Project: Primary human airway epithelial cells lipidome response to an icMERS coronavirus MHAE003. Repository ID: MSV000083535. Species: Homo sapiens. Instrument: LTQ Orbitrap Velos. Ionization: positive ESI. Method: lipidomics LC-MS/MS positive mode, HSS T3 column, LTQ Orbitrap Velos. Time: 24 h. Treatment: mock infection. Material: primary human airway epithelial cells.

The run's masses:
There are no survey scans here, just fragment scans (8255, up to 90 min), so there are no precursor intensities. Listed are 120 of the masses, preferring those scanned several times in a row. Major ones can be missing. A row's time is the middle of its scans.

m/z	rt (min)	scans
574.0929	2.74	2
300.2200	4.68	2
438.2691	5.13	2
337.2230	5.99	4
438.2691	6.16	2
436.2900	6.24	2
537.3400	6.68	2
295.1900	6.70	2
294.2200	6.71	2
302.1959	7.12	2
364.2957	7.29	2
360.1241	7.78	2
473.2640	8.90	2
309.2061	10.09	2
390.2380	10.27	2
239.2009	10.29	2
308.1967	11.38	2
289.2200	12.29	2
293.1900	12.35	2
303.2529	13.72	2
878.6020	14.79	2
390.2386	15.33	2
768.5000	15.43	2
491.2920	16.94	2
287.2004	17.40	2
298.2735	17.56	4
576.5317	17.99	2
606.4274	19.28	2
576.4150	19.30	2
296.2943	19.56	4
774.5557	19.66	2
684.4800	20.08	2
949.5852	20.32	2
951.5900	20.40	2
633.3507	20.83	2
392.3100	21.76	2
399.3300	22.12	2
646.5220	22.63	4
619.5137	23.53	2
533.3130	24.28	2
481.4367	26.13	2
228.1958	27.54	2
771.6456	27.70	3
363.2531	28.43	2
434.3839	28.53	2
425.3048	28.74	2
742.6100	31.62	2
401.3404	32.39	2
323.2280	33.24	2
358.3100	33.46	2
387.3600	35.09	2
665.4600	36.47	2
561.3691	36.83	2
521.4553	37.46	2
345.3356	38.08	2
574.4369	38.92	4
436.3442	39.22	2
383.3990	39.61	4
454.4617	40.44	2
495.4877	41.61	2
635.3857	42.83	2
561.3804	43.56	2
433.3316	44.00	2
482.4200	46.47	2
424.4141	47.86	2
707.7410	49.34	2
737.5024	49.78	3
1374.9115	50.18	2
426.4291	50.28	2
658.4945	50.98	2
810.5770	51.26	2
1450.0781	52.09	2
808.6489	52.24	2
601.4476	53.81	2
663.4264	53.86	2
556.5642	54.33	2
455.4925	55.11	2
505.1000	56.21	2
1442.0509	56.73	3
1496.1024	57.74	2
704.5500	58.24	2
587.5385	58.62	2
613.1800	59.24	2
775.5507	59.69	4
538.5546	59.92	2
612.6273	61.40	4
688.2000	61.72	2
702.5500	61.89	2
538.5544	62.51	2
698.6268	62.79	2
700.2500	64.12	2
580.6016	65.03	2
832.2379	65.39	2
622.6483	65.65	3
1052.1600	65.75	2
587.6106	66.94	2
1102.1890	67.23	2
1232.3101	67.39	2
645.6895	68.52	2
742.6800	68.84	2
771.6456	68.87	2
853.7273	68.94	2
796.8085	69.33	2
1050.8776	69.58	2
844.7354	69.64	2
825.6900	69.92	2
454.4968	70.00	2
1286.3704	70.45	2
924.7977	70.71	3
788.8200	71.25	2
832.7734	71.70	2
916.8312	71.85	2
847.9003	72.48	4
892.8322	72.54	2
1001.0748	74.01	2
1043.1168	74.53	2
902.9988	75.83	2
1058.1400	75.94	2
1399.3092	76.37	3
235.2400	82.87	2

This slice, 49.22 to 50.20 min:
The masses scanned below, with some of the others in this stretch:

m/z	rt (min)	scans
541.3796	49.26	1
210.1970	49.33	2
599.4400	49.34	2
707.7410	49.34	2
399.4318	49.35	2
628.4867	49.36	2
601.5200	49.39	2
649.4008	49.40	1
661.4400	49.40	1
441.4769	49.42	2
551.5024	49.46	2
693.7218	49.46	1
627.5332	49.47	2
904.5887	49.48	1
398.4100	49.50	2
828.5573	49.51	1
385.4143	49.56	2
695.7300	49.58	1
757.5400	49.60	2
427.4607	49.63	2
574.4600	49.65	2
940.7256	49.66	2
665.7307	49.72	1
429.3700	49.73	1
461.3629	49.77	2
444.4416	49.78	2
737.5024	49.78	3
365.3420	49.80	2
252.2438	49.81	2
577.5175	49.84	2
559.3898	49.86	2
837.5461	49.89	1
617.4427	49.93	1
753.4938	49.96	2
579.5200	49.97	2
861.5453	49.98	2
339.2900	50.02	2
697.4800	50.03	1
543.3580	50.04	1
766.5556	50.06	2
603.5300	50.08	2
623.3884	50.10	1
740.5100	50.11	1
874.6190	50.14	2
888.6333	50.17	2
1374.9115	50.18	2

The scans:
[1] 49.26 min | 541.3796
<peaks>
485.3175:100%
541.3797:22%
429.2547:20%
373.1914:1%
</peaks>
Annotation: Precursor loses C4H8 to 485.3175. Best ion formula, uncertain: C34H54O3P+. (p = 0.52)

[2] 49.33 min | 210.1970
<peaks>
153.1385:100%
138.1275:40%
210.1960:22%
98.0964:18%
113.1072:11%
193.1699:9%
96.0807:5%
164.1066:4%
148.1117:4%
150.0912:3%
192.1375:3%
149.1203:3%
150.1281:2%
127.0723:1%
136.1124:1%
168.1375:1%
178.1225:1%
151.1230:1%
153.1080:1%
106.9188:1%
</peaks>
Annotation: Likely formula C12H23N3 ([M+H]+, ion C12H24N3+). (p = 0.85)

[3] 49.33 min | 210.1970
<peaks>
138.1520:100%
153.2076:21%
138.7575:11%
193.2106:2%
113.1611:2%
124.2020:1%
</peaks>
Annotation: Composition C12H24N3+; not identified further. A better scan would help confirm this. Much of the strong signal is not assigned to this ion.

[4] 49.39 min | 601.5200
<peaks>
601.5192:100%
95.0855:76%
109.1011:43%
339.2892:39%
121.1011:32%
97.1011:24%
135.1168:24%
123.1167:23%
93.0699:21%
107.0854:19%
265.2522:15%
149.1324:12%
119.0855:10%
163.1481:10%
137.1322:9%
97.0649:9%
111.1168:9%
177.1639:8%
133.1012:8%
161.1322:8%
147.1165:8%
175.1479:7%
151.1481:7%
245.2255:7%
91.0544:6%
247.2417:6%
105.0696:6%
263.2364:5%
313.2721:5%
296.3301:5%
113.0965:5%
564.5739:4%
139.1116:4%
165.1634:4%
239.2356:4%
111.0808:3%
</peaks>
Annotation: Likely formula C39H70O5 ([M+H-H2O]+, ion C39H69O4+). (p = 0.82)

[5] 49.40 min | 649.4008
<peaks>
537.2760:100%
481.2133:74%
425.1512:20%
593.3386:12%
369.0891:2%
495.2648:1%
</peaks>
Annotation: Precursor loses C4H8 to 593.3386. Formula candidates: C40H58O5P+, score 0.20.

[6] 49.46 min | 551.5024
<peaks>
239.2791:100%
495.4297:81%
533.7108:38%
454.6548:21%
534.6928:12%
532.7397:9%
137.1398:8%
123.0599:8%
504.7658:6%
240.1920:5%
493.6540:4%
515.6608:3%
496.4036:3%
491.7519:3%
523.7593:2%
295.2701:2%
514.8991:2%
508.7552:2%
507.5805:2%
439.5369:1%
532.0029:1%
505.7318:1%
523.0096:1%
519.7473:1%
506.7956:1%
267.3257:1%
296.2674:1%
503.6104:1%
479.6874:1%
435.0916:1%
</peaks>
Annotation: Composition C35H67O4+; not identified further. A better scan would help confirm this.

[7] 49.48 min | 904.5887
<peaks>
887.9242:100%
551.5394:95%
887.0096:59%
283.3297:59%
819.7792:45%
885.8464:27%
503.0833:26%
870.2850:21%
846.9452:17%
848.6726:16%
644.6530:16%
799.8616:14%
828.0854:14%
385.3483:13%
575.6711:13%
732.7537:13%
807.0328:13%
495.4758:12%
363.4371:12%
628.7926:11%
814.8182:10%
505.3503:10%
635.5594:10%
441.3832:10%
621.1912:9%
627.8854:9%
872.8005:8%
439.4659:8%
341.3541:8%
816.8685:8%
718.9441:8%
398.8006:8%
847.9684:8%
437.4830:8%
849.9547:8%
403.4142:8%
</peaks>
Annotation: Best ion formula, uncertain: C47H87NO13P+. A better scan would help confirm this. Much of the strong signal is not assigned to this ion.

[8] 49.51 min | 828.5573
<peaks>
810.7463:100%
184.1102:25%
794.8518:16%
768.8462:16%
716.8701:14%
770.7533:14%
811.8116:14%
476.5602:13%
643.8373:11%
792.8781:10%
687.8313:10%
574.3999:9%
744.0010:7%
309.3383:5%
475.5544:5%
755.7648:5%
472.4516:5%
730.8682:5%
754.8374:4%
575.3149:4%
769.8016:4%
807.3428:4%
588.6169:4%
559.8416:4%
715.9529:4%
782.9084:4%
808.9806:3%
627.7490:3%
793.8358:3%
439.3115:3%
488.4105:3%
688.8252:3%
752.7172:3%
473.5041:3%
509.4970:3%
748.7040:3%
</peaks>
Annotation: Best ion formula, uncertain: C41H83NO13P+. Much of the strong signal is not assigned to this ion.

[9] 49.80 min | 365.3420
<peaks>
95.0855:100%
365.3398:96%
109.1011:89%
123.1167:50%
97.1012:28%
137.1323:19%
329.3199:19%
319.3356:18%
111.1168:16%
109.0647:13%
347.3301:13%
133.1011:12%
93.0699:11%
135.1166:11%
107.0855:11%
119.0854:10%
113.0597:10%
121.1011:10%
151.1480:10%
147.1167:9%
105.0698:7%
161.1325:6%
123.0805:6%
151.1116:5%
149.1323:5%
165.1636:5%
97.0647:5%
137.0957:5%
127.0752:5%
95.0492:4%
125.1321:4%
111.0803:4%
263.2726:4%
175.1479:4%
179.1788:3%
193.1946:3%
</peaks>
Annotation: Precursor loses 2 H2O to 329.3199, CH2O2 to 319.3356. A weak lead: FA 24:2, C24H44O2, [M+H]+. (p = 0.67)

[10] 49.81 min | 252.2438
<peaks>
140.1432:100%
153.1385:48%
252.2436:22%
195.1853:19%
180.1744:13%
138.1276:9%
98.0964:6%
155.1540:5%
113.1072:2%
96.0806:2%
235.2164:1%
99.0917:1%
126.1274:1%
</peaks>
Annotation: Likely formula C15H29N3 ([M+H]+, ion C15H30N3+). (p = 0.98)

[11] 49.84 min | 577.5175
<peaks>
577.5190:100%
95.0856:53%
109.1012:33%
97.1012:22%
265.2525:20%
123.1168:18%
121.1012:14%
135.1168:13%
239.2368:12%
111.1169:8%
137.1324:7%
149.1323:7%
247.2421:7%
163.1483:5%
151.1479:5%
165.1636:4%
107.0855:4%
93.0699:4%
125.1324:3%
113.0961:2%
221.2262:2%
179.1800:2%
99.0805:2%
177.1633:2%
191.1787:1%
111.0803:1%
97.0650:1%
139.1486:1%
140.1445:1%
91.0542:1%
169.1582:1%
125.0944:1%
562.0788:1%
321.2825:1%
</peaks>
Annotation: Composition C37H69O4+; not identified further. (p = 1.00) Class: Glycerolipids.

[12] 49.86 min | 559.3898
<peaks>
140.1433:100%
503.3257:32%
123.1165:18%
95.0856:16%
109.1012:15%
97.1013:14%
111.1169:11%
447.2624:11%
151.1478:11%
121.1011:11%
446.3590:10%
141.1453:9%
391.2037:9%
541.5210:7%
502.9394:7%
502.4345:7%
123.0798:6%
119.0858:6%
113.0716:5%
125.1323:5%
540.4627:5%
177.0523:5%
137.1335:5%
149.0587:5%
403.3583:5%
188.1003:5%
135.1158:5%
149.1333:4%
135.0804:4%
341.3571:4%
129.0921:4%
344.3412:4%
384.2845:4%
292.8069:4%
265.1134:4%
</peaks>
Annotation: Precursor loses C4H8 to 503.3257. By mass alone: 140.1433 C9H18N+, 123.1165 C9H15+, 109.1012 C8H13+, 97.1013 C7H13+, 95.0856 C7H11+.

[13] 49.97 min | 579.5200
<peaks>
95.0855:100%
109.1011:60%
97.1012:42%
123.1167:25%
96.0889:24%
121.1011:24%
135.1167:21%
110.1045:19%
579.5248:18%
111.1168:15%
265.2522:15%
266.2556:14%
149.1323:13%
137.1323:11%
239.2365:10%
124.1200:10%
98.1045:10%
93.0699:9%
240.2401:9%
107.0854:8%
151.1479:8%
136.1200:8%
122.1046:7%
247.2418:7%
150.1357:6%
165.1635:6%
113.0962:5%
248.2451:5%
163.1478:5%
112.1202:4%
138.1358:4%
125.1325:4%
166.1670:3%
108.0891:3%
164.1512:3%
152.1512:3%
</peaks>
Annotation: By mass alone: 123.1167 C9H15+, 121.1011 C9H13+, 109.1011 C8H13+, 97.1012 C7H13+, 95.0855 C7H11+.

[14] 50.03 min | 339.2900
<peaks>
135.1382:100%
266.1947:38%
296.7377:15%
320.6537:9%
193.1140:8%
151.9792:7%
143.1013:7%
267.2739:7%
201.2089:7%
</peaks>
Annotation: Composition C21H39O3+; not identified further. A better scan would help confirm this. Much of the strong signal is not assigned to this ion.

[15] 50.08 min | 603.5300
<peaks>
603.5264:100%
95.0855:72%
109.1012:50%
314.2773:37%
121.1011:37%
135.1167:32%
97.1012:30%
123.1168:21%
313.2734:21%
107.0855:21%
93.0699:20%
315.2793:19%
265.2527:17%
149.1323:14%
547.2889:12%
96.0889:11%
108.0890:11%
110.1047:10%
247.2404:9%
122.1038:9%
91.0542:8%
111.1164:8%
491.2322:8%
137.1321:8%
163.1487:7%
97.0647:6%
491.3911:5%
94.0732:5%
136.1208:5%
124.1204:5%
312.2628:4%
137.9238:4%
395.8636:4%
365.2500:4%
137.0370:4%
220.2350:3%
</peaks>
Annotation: By mass alone: 135.1167 C10H15+, 121.1011 C9H13+, 109.1012 C8H13+, 97.1012 C7H13+, 95.0855 C7H11+.

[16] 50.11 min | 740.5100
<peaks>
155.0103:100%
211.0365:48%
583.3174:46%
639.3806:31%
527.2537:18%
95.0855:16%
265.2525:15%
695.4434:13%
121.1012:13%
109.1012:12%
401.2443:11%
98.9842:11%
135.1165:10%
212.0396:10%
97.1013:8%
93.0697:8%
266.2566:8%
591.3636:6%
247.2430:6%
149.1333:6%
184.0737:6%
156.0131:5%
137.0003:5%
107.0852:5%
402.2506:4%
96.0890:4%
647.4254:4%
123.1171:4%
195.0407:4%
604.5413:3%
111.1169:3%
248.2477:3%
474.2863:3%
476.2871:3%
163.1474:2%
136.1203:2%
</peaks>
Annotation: By mass alone: 135.1165 C10H15+, 121.1012 C9H13+, 109.1012 C8H13+, 97.1013 C7H13+, 95.0855 C7H11+.

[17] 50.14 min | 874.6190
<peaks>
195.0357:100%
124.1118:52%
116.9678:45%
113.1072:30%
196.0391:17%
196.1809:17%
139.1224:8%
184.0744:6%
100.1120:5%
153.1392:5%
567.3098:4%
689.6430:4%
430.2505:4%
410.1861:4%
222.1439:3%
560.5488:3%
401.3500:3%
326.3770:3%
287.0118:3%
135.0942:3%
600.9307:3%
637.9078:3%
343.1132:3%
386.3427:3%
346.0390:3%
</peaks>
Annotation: By mass alone: 139.1224 C8H15N2+, 124.1118 C8H14N+, 113.1072 C6H13N2+, 100.1120 C6H14N+.

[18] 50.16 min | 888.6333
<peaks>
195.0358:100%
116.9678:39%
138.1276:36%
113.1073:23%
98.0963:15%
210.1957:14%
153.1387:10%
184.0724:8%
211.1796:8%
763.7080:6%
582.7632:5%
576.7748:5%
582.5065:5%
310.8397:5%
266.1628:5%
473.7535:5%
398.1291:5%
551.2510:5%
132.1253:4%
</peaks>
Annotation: By mass alone: 153.1387 C9H17N2+, 138.1276 C9H16N+, 113.1073 C6H13N2+, 98.0963 C6H12N+.

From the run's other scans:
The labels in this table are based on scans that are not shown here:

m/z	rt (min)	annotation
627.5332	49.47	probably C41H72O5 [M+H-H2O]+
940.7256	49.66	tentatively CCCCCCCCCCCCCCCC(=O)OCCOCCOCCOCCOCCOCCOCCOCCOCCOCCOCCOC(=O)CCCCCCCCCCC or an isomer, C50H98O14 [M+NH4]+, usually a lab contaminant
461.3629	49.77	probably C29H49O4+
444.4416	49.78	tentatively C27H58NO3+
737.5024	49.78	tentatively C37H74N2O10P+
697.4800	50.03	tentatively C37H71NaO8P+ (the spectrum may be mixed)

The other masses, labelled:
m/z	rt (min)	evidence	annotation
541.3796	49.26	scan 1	tentatively C34H54O3P+
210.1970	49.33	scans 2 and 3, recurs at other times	probably C12H23N3 [M+H]+ (perhaps background, or a peak's tail)
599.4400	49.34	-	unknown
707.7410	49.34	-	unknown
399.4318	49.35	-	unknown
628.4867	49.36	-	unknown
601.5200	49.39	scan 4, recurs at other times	probably C39H70O5 [M+H-H2O]+ (perhaps background, or a peak's tail)
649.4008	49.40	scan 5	unknown
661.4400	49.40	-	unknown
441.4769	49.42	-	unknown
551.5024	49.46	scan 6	probably C35H67O4+
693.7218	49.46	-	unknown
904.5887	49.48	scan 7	tentatively C47H87NO13P+ (the spectrum may be mixed)
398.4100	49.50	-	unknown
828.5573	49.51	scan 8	tentatively C41H83NO13P+ (the spectrum may be mixed)
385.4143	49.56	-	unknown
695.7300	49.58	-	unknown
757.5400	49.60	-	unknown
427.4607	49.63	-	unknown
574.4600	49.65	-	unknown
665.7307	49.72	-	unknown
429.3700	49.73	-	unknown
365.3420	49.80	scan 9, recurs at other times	tentatively FA 24:2, C24H44O2 [M+H]+ (perhaps background, or a peak's tail)
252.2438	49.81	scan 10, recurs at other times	probably C15H29N3 [M+H]+ (perhaps background, or a peak's tail)
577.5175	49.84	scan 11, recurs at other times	C37H69O4+ (perhaps background, or a peak's tail)
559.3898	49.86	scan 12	unknown
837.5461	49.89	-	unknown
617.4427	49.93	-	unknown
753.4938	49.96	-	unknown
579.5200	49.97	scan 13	unknown
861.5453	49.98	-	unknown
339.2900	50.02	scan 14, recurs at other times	probably C21H39O3+ (the spectrum may be mixed) (perhaps background, or a peak's tail)
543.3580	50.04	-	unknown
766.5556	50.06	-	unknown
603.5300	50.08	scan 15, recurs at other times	unknown (perhaps background, or a peak's tail)
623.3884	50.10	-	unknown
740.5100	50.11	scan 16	unknown
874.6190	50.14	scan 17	unknown
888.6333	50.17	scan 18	unknown
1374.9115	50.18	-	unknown